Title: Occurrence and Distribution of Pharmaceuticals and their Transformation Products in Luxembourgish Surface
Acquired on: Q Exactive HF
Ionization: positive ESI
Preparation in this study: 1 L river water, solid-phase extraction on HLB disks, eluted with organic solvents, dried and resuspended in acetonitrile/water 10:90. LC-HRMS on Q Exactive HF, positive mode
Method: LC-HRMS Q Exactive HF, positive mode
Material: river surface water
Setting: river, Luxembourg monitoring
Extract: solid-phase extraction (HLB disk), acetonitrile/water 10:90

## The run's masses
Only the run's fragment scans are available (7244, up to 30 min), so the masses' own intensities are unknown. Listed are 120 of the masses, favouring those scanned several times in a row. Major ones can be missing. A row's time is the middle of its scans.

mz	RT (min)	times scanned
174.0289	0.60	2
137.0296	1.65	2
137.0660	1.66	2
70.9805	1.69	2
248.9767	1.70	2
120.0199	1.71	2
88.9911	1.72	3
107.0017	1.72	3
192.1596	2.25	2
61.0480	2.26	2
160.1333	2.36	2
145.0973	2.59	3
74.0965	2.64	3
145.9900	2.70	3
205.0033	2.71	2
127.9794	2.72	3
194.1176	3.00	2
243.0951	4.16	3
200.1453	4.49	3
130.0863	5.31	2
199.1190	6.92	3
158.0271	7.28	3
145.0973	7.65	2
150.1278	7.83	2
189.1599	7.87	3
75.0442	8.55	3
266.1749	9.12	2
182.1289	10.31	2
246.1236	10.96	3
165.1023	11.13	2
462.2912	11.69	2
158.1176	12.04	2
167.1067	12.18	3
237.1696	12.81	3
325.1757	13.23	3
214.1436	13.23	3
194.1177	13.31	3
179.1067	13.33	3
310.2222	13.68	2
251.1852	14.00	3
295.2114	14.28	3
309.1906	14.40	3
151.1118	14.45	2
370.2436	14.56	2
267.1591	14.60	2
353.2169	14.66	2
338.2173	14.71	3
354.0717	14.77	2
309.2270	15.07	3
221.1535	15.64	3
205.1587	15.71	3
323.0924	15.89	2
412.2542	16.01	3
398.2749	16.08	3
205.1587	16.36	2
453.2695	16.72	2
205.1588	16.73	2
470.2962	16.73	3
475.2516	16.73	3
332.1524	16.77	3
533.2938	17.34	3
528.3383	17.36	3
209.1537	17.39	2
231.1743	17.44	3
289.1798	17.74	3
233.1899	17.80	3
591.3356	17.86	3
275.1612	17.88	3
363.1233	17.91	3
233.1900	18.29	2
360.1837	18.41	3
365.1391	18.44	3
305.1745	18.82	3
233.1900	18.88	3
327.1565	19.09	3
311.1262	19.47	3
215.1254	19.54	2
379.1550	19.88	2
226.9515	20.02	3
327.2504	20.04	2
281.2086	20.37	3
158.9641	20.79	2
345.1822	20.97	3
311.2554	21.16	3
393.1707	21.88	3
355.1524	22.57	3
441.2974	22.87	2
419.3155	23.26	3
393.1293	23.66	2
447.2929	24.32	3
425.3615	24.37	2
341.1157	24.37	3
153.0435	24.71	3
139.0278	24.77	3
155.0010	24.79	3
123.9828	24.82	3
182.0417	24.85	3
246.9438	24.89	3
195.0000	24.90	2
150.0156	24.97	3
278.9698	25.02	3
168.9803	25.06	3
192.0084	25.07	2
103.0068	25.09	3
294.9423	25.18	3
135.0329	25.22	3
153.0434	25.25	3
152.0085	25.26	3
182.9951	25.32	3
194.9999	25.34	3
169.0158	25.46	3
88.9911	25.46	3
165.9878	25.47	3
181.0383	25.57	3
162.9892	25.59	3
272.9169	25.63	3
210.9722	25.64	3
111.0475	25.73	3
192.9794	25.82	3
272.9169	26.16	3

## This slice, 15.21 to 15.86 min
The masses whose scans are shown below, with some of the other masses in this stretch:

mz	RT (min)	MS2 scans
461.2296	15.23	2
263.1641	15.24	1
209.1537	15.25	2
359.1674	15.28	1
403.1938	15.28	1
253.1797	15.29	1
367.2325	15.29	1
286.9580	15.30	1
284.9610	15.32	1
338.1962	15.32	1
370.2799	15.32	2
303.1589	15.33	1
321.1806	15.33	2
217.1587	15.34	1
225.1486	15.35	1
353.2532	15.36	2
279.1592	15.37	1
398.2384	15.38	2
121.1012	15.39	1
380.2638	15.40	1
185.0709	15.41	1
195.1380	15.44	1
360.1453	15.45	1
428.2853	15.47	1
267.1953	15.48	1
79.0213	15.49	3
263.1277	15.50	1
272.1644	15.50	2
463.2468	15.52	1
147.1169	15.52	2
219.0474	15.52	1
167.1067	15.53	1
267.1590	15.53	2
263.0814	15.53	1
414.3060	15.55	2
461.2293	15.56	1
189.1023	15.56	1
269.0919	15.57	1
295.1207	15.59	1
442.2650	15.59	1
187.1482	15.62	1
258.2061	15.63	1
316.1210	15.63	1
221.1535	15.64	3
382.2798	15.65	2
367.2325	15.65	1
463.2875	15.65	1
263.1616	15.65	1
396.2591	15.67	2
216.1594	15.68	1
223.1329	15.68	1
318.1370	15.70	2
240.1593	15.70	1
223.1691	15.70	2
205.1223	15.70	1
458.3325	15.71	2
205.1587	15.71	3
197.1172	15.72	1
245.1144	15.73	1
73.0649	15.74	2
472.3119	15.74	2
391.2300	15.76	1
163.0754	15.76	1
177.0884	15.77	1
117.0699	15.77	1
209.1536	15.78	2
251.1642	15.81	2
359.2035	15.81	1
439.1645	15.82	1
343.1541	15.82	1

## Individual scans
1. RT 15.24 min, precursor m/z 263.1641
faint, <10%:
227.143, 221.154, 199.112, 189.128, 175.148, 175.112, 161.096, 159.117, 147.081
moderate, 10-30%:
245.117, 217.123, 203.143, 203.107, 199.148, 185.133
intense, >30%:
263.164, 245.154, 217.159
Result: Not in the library, but it fragments like parthenolide (C=C1C(=O)OC2C1CCC(C)=CCCC1(C)OC21) offset by +14.0157 = +CH2. Ion C16H23O3+, neutral C16H22O3. The formula is firmer than the structure.
Fragment ions: m/z 147.081 C10H11O+ (C6H12O2 lost); m/z 159.117 C12H15+ (C4H8O3 lost); m/z 161.096 C11H13O+ (C5H10O2 lost); m/z 175.112 C12H15O+ (C4H8O2 lost); m/z 175.148 C13H19+ (C3H4O3 lost); m/z 185.133 C14H17+ (C2H6O3 lost); m/z 189.128 C13H17O+ (C3H6O2 lost); m/z 199.148 C15H19+ (CH2O2 + H2O lost); m/z 203.107 C13H15O2+ (C3H8O lost); m/z 203.143 C14H19O+ (C2H4O2 lost); m/z 217.123 C14H17O2+ (C2H6O lost); m/z 217.159 C15H21O+ (CH2O2 lost); m/z 227.143 C16H19O+ (2 H2O lost); m/z 245.154 C16H21O2+ (H2O lost); m/z 263.164 C16H23O3+ precursor

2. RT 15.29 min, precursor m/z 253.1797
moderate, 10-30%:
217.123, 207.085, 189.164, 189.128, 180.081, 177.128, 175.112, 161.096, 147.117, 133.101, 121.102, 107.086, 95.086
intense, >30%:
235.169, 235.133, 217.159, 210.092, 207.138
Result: Likely formula C15H24O3 ([M+H]+, ion C15H25O3+). Confidence 0.76.
Fragment ions: m/z 95.086 C7H11+ (C8H14O3 lost); m/z 107.086 C8H11+ (C7H14O3 lost); m/z 121.102 C9H13+ (C6H12O3 lost); m/z 133.101 C10H13+ (C5H12O3 lost); m/z 147.117 C11H15+ (C4H10O3 lost); m/z 175.112 C12H15O+; m/z 177.128 C12H17O+ (C3H8O2 lost); m/z 189.128 C13H17O+; m/z 189.164 C14H21+ (CH2O2 + H2O lost); m/z 207.138 C13H19O2+ (C2H6O lost); m/z 217.159 C15H21O+ (2 H2O lost); m/z 235.169 C15H23O2+ (H2O lost)

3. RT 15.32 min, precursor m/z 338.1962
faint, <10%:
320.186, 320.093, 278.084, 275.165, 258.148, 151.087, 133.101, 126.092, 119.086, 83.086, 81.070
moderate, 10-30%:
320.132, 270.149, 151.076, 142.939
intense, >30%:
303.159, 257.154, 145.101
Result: The ion is C18H28NO5+. Confidence 1.00.
Fragment ions: m/z 81.070 C6H9+; m/z 83.086 C6H11+; m/z 119.086 C9H11+; m/z 133.101 C10H13+; m/z 145.101 C11H13+ (C7H15NO5 lost); m/z 151.076 C9H11O2+ (C9H17NO3 lost); m/z 257.154 C17H21O2+; m/z 258.148 C16H20NO2+; m/z 270.149 C17H20NO2+; m/z 275.165 C17H23O3+ (CH5NO2 lost); m/z 303.159 C18H23O4+ (H2O + NH3 lost); m/z 320.186 C18H26NO4+ (H2O lost)

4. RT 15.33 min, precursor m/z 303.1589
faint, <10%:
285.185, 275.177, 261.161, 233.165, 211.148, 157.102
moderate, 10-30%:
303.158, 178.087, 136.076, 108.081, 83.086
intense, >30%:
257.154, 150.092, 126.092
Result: Tentative composition C18H23O4+. Much of the strong signal is not assigned to this ion.

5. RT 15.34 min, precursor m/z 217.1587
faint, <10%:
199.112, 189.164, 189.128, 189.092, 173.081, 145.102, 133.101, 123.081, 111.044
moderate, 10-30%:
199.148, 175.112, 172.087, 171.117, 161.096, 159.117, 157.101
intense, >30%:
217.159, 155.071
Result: Appears at about the same time as scan 2, and the two masses fit one molecule, C15H24O3, as [M+H]+ there and [M+H-2H2O]+ here. That would make the ion C15H21O+.
Fragment ions: m/z 123.081 C8H11O+ (C7H10 lost); m/z 133.101 C10H13+ (C5H8O lost); m/z 145.102 C11H13+ (C4H8O lost); m/z 157.101 C12H13+ (C3H8O lost); m/z 159.117 C12H15+ (C3H6O lost); m/z 161.096 C11H13O+ (C4H8 lost); m/z 171.117 C13H15+ (C2H6O lost); m/z 175.112 C12H15O+ (C3H6 lost); m/z 189.128 C13H17O+ (C2H4 lost); m/z 189.164 C14H21+ (CO lost); m/z 199.148 C15H19+ (H2O lost); m/z 217.159 C15H21O+ precursor

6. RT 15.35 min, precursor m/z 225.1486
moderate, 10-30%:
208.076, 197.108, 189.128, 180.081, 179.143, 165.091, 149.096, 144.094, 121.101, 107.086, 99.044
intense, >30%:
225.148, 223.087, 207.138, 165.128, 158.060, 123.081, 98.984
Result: The ion is C13H21O3+. Confidence 0.98.
Fragment ions: m/z 99.044 C5H7O2+ (C8H14O lost); m/z 107.086 C8H11+ (C5H10O3 lost); m/z 121.101 C9H13+ (C4H8O3 lost); m/z 123.081 C8H11O+ (C5H10O2 lost); m/z 144.094 C11H12+•; m/z 149.096 C10H13O+ (C3H8O2 lost); m/z 165.091 C10H13O2+ (C3H8O lost); m/z 165.128 C11H17O+ (C2H4O2 lost); m/z 179.143 C12H19O+ (CH2O2 lost); m/z 189.128 C13H17O+ (2 H2O lost); m/z 207.138 C13H19O2+ (H2O lost); m/z 225.148 C13H21O3+ precursor

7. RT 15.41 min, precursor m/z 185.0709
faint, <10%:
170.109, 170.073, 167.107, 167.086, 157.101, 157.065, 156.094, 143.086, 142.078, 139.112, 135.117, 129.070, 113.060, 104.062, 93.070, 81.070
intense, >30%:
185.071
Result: By mass alone: 129.070 C10H9+, 93.070 C7H9+, 81.070 C6H9+.

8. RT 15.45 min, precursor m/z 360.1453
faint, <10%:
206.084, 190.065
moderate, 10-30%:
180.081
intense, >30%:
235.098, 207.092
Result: Likely formula C20H17N5O2 ([M+H]+, ion C20H18N5O2+). Confidence 0.92. Class: Benzene and substituted derivatives.
Fragment ions: m/z 180.081 C13H10N+ (C7H8N4O2 lost); m/z 190.065 C14H8N+ (C6H10N4O2 lost); m/z 207.092 C14H11N2+ (C6H7N3O2 lost); m/z 235.098 C14H11N4+ (C6H7NO2 lost)

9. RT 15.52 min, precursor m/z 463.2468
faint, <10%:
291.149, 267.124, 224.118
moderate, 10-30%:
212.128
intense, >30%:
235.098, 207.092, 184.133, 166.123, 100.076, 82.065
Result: Likely formula C25H30N6O3 ([M+H]+, ion C25H31N6O3+). Confidence 0.97.
Fragment ions: m/z 82.065 C5H8N+; m/z 100.076 C5H10NO+; m/z 166.123 C10H16NO+; m/z 184.133 C10H18NO2+; m/z 207.092 C14H11N2+; m/z 212.128 C11H18NO3+; m/z 224.118 C14H14N3+; m/z 235.098 C14H11N4+; m/z 267.124 C15H15N4O+ (C10H16N2O2 lost); m/z 291.149 C19H19N2O+ (C6H12N4O2 lost)

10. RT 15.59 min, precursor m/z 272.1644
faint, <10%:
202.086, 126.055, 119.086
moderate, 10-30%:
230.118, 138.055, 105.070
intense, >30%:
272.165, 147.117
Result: The ion is C17H22NO2+. Confidence 0.99.
Fragment ions: m/z 105.070 C8H9+ (C9H13NO2 lost); m/z 119.086 C9H11+ (C8H11NO2 lost); m/z 126.055 C6H8NO2+ (C11H14 lost); m/z 138.055 C7H8NO2+ (C10H14 lost); m/z 147.117 C11H15+ (C6H7NO2 lost); m/z 202.086 C12H12NO2+ (C5H10 lost); m/z 230.118 C14H16NO2+ (C3H6 lost); m/z 272.165 C17H22NO2+ precursor

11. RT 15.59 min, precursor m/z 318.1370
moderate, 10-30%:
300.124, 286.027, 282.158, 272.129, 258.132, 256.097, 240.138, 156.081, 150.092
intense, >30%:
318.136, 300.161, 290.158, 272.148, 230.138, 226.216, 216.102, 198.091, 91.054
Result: Tentative composition C17H21ClN3O+.

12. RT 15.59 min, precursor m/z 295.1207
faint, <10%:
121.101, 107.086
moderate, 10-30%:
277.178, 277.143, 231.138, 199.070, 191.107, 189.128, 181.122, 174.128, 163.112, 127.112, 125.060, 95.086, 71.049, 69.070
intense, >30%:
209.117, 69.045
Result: By mass alone: 174.128 C12H16N+, 163.112 C11H15O+, 127.112 C8H15O+, 125.060 C7H9O2+, 121.101 C9H13+, 107.086 C8H11+, 95.086 C7H11+, 71.049 C4H7O+, 69.070 C5H9+, 69.045 C3H5N2+. Formula candidates: C15H20ClN2O2+, score 0.39.

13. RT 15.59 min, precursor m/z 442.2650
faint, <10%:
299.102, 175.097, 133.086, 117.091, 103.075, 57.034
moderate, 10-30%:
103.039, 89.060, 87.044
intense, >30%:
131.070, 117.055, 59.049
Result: Likely formula C19H36O10 ([M+NH4]+, ion C19H40NO10+). Confidence 0.92.
Fragment ions: m/z 57.034 C3H5O+; m/z 59.049 C3H7O+; m/z 87.044 C4H7O2+; m/z 89.060 C4H9O2+; m/z 103.039 C4H7O3+; m/z 103.075 C5H11O2+; m/z 117.055 C5H9O3+; m/z 117.091 C6H13O2+; m/z 131.070 C6H11O3+; m/z 133.086 C6H13O3+; m/z 175.097 C8H15O4+

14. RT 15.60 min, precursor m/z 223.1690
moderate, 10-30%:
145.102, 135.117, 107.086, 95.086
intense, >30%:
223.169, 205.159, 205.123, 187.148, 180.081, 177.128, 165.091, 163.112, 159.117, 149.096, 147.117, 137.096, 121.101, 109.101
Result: Likely formula C14H22O2 ([M+H]+, ion C14H23O2+). Confidence 0.82.
Fragment ions: m/z 95.086 C7H11+ (C7H12O2 lost); m/z 107.086 C8H11+ (C6H12O2 lost); m/z 109.101 C8H13+ (C6H10O2 lost); m/z 121.101 C9H13+ (C5H10O2 lost); m/z 135.117 C10H15+ (C4H8O2 lost); m/z 137.096 C9H13O+ (C5H10O lost); m/z 145.102 C11H13+; m/z 147.117 C11H15+ (C3H8O2 lost); m/z 149.096 C10H13O+ (C4H10O lost); m/z 159.117 C12H15+; m/z 163.112 C11H15O+ (C3H8O lost); m/z 165.091 C10H13O2+ (C4H10 lost); m/z 177.128 C12H17O+ (C2H6O lost); m/z 187.148 C14H19+ (2 H2O lost); m/z 205.159 C14H21O+ (H2O lost); m/z 223.169 C14H23O2+ precursor

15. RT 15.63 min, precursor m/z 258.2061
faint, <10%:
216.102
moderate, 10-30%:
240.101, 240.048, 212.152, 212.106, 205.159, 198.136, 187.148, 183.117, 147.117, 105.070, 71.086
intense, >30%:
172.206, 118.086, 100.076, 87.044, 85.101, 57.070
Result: Likely formula C14H27NO3 ([M+H]+, ion C14H28NO3+). Confidence 0.81.
Structure candidates for C14H27NO3 [M+H]+, most likely first: 5-(nonanoylamino)pentanoic acid, CCCCCCCCC(=O)NCCCCC(=O)O (in silico) (0.11); not listed (0.89)
Fragment ions: m/z 57.070 C4H9+; m/z 71.086 C5H11+ (C9H17NO3 lost); m/z 85.101 C6H13+ (C8H15NO3 lost); m/z 87.044 C4H7O2+ (C10H21NO lost); m/z 100.076 C5H10NO+ (C9H18O2 lost); m/z 105.070 C8H9+; m/z 118.086 C5H12NO2+ (C9H16O lost); m/z 147.117 C11H15+; m/z 172.206 C11H26N+ (C3H2O3 lost); m/z 187.148 C14H19+; m/z 205.159 C14H21O+ (2 H2O + NH3 lost)

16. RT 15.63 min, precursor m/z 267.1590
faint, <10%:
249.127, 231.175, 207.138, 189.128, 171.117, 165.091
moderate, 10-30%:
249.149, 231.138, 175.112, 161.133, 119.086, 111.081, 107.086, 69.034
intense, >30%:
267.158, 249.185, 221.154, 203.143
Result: Losses from the precursor: H2O to 249.149, 2 H2O to 231.138, CH2O2 to 221.154, CH2O2 + H2O to 203.143. By mass alone: 161.133 C12H17+, 119.086 C9H11+, 111.081 C7H11O+, 107.086 C8H11+, 69.034 C4H5O+.

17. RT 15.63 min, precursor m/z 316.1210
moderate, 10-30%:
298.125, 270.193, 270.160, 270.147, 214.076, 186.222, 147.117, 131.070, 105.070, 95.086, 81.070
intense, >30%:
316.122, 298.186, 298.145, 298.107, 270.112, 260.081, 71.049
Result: By mass alone: 147.117 C11H15+, 105.070 C8H9+, 95.086 C7H11+, 81.070 C6H9+, 71.049 C4H7O+.

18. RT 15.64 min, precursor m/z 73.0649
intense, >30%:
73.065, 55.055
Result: Likely formula C4H8O ([M+H]+, ion C4H9O+). Confidence 0.95. Class: Organooxygen compounds.
Structure candidates for C4H8O [M+H]+, most likely first: Butanone, CCC(C)=O (0.47); 2-methylpropanal, CC(C)C=O (0.11); not listed (0.42)
Fragment ions: m/z 55.055 C4H7+ (H2O lost); m/z 73.065 C4H9O+ precursor

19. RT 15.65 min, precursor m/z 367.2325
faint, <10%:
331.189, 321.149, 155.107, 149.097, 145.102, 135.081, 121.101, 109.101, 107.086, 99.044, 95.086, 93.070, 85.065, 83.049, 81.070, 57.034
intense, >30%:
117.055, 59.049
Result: Tentative composition C17H35O8+. Confidence 0.51.
Fragment ions: m/z 57.034 C3H5O+; m/z 59.049 C3H7O+; m/z 81.070 C6H9+; m/z 83.049 C5H7O+; m/z 85.065 C5H9O+; m/z 93.070 C7H9+; m/z 95.086 C7H11+; m/z 99.044 C5H7O2+; m/z 107.086 C8H11+; m/z 109.101 C8H13+; m/z 117.055 C5H9O3+; m/z 121.101 C9H13+; m/z 135.081 C9H11O+; m/z 145.102 C11H13+; m/z 149.097 C10H13O+; m/z 155.107 C9H15O2+

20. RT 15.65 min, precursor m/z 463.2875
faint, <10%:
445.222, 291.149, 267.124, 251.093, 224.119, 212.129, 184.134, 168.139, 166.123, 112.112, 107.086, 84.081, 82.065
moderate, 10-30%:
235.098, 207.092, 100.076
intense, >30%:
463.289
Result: By mass alone: 168.139 C10H18NO+, 166.123 C10H16NO+, 112.112 C7H14N+, 100.076 C5H10NO+, 84.081 C5H10N+, 82.065 C5H8N+.

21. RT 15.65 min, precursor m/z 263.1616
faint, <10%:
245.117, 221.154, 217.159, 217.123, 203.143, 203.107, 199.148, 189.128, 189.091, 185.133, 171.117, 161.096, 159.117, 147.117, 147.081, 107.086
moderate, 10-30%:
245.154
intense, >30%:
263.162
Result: Tentative composition C14H24NaO3+. This ion alone may not settle the call.

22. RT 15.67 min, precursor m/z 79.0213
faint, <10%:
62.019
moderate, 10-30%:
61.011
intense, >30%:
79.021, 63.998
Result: Dimethyl sulfoxide, C[S+](C)[O-]; C2H6OS, [M+H]+. No standard was run. Confidence 0.90.
Structure candidates for C2H6OS [M+H]+, most likely first: Dimethyl sulfoxide, C[S+](C)[O-] (0.90); not listed (0.10)
Fragment ions: m/z 61.011 C2H5S+ (H2O lost); m/z 79.021 C2H7OS+ precursor

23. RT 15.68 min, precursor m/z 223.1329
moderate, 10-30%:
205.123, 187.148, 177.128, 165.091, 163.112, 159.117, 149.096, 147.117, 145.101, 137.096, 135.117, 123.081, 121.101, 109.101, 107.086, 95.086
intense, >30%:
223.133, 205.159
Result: The ion is C13H19O3+. Confidence 1.00.
Fragment ions: m/z 95.086 C7H11+ (C6H8O3 lost); m/z 107.086 C8H11+ (C5H8O3 lost); m/z 109.101 C8H13+ (C5H6O3 lost); m/z 121.101 C9H13+ (C4H6O3 lost); m/z 123.081 C8H11O+ (C5H8O2 lost); m/z 135.117 C10H15+ (C3H4O3 lost); m/z 137.096 C9H13O+ (C4H6O2 lost); m/z 145.101 C11H13+ (C2H6O3 lost); m/z 147.117 C11H15+ (C2H4O3 lost); m/z 149.096 C10H13O+ (C3H6O2 lost); m/z 159.117 C12H15+ (CH2O2 + H2O lost); m/z 163.112 C11H15O+ (C2H4O2 lost); m/z 165.091 C10H13O2+ (C3H6O lost); m/z 177.128 C12H17O+ (CH2O2 lost); m/z 205.123 C13H17O2+ (H2O lost); m/z 223.133 C13H19O3+ precursor

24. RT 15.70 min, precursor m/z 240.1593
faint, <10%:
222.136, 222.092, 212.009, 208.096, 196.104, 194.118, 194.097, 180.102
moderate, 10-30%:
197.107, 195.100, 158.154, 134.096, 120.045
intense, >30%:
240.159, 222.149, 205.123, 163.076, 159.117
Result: The ion is C13H22NO3+. Confidence 0.99.
Fragment ions: m/z 120.045 C7H6NO+; m/z 134.096 C9H12N+ (C4H10O3 lost); m/z 158.154 C9H20NO+ (C4H2O2 lost); m/z 159.117 C12H15+; m/z 163.076 C10H11O2+; m/z 180.102 C10H14NO2+ (C3H8O lost); m/z 194.118 C11H16NO2+ (C2H6O lost); m/z 205.123 C13H17O2+ (H2O + NH3 lost); m/z 222.149 C13H20NO2+ (H2O lost); m/z 240.159 C13H22NO3+ precursor

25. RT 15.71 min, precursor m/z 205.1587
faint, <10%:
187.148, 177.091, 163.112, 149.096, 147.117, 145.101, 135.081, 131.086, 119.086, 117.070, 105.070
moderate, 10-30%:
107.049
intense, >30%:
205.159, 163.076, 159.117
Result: The ion is C14H21O+.

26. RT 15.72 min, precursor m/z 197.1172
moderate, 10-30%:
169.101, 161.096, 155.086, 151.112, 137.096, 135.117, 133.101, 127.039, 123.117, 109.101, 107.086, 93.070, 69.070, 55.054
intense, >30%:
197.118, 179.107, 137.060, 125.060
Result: Tentatively Loliolide, CC1(C)CC(O)CC2(C)OC(=O)C=C12 (C11H16O3, [M+H]+). Confidence 0.58.
Structure candidates for C11H16O3 [M+H]+, most likely first: Loliolide, CC1(C)CC(O)CC2(C)OC(=O)C=C12 (0.58); not listed (0.42)
Fragment ions: m/z 55.054 C4H7+ (C7H10O3 lost); m/z 69.070 C5H9+ (C6H8O3 lost); m/z 93.070 C7H9+ (C4H8O3 lost); m/z 107.086 C8H11+ (C3H6O3 lost); m/z 109.101 C8H13+ (C3H4O3 lost); m/z 123.117 C9H15+ (C2H2O3 lost); m/z 125.060 C7H9O2+ (C4H8O lost); m/z 127.039 C6H7O3+ (C5H10 lost); m/z 133.101 C10H13+ (CH2O2 + H2O lost); m/z 135.117 C10H15+ (CH2O3 lost); m/z 137.060 C8H9O2+ (C3H8O lost); m/z 137.096 C9H13O+ (C2H4O2 lost); m/z 151.112 C10H15O+ (CH2O2 lost); m/z 161.096 C11H13O+ (2 H2O lost); m/z 179.107 C11H15O2+ (H2O lost); m/z 197.118 C11H17O3+ precursor

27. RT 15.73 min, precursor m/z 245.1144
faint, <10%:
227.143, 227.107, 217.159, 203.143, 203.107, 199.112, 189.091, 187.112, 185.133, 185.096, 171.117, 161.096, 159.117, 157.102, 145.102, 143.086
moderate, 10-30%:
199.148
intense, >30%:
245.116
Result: The ion is C13H18NaO3+. This ion alone may not settle the call.

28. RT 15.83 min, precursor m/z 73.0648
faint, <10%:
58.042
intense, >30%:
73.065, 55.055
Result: Likely formula C4H8O ([M+H]+, ion C4H9O+). Confidence 0.95.
Structure candidates for C4H8O [M+H]+, most likely first: Butanone, CCC(C)=O (0.47); 2-methylpropanal, CC(C)C=O (0.11); not listed (0.42)
Fragment ions: m/z 55.055 C4H7+ (H2O lost); m/z 73.065 C4H9O+ precursor

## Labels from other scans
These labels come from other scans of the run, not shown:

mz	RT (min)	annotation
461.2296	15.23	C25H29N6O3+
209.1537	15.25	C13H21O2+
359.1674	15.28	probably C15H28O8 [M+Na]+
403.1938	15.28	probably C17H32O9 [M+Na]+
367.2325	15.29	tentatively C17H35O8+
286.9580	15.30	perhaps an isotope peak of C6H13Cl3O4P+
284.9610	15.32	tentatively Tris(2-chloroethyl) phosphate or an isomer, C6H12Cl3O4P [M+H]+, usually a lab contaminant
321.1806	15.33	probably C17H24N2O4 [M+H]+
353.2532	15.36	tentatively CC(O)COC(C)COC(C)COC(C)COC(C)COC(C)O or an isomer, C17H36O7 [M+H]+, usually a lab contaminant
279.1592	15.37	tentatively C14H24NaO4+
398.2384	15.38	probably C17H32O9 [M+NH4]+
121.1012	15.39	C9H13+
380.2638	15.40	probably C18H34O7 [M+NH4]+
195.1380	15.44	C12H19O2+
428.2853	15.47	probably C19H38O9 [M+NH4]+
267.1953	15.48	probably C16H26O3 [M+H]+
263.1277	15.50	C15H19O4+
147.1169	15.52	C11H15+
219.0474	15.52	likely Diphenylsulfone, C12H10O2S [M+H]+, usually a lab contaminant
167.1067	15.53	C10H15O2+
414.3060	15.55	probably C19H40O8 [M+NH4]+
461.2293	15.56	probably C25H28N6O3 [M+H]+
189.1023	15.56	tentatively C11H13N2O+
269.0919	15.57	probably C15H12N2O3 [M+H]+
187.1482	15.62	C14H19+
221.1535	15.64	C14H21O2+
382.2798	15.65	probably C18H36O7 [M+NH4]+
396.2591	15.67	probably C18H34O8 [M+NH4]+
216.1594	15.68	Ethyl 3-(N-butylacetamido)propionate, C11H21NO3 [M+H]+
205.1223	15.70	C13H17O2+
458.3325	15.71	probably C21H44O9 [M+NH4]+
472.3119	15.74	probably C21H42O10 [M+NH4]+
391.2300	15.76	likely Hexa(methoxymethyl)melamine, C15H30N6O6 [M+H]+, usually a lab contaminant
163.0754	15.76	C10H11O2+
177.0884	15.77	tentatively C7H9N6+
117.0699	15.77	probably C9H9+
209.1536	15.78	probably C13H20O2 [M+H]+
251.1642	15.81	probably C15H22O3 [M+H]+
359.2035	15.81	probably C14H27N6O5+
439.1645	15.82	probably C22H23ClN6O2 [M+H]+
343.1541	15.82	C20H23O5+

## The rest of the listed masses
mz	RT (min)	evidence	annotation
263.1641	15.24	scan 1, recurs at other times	C16H23O3+ (perhaps background, or a peak's tail)
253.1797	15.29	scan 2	probably C15H24O3 [M+H]+
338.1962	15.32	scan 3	C18H28NO5+
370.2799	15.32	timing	probably [M+NH4]+ of the molecule that gives 353.2532 (tentatively CC(O)COC(C)COC(C)COC(C)COC(C)COC(C)O or an isomer), usually a lab contaminant
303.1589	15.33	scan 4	tentatively C18H23O4+ (the spectrum may be mixed)
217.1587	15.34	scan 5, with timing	probably [M+H-2H2O]+ of the molecule that gives 253.1797 (C15H24O3)
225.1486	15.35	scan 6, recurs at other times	C13H21O3+ (perhaps background, or a peak's tail)
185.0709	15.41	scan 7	unknown
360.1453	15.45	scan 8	probably C20H17N5O2 [M+H]+
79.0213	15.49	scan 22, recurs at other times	Dimethyl sulfoxide, C2H6OS [M+H]+, usually a lab contaminant (perhaps background, or a peak's tail)
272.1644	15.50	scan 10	C17H22NO2+
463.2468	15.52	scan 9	probably C25H30N6O3 [M+H]+
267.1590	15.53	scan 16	unknown
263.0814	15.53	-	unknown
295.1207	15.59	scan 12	unknown
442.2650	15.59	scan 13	probably C19H36O10 [M+NH4]+
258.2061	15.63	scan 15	probably C14H27NO3 [M+H]+
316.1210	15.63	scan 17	unknown
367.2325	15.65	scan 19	tentatively C17H35O8+
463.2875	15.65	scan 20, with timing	probably [M+Na]+ of the molecule that gives 458.3325 (C21H44O9)
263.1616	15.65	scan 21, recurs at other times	tentatively C14H24NaO3+ (perhaps background, or a peak's tail)
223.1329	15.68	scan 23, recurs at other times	C13H19O3+ (perhaps background, or a peak's tail)
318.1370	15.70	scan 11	tentatively C17H21ClN3O+
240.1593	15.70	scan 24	C13H22NO3+
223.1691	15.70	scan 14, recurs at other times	probably C14H22O2 [M+H]+ (perhaps background, or a peak's tail)
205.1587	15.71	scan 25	probably C14H21O+
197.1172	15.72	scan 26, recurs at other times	tentatively Loliolide, C11H16O3 [M+H]+ (perhaps background, or a peak's tail)
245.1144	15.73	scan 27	probably C13H18NaO3+
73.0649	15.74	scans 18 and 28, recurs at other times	probably C4H8O [M+H]+ (perhaps background, or a peak's tail)

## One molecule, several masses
- At 15.29 min, 2 masses probably come from one molecule, C15H24O3: 253.1797 [M+H]+ and 217.1587 [M+H-2H2O]+.
- At 15.36 min, 2 masses probably come from one molecule, tentatively CC(O)COC(C)COC(C)COC(C)COC(C)COC(C)O or an isomer (C17H36O7), usually a lab contaminant: 353.2532 [M+H]+ and 370.2799 [M+NH4]+.
- At 15.71 min, 2 masses probably come from one molecule, C21H44O9: 458.3325 [M+NH4]+ and 463.2875 [M+Na]+.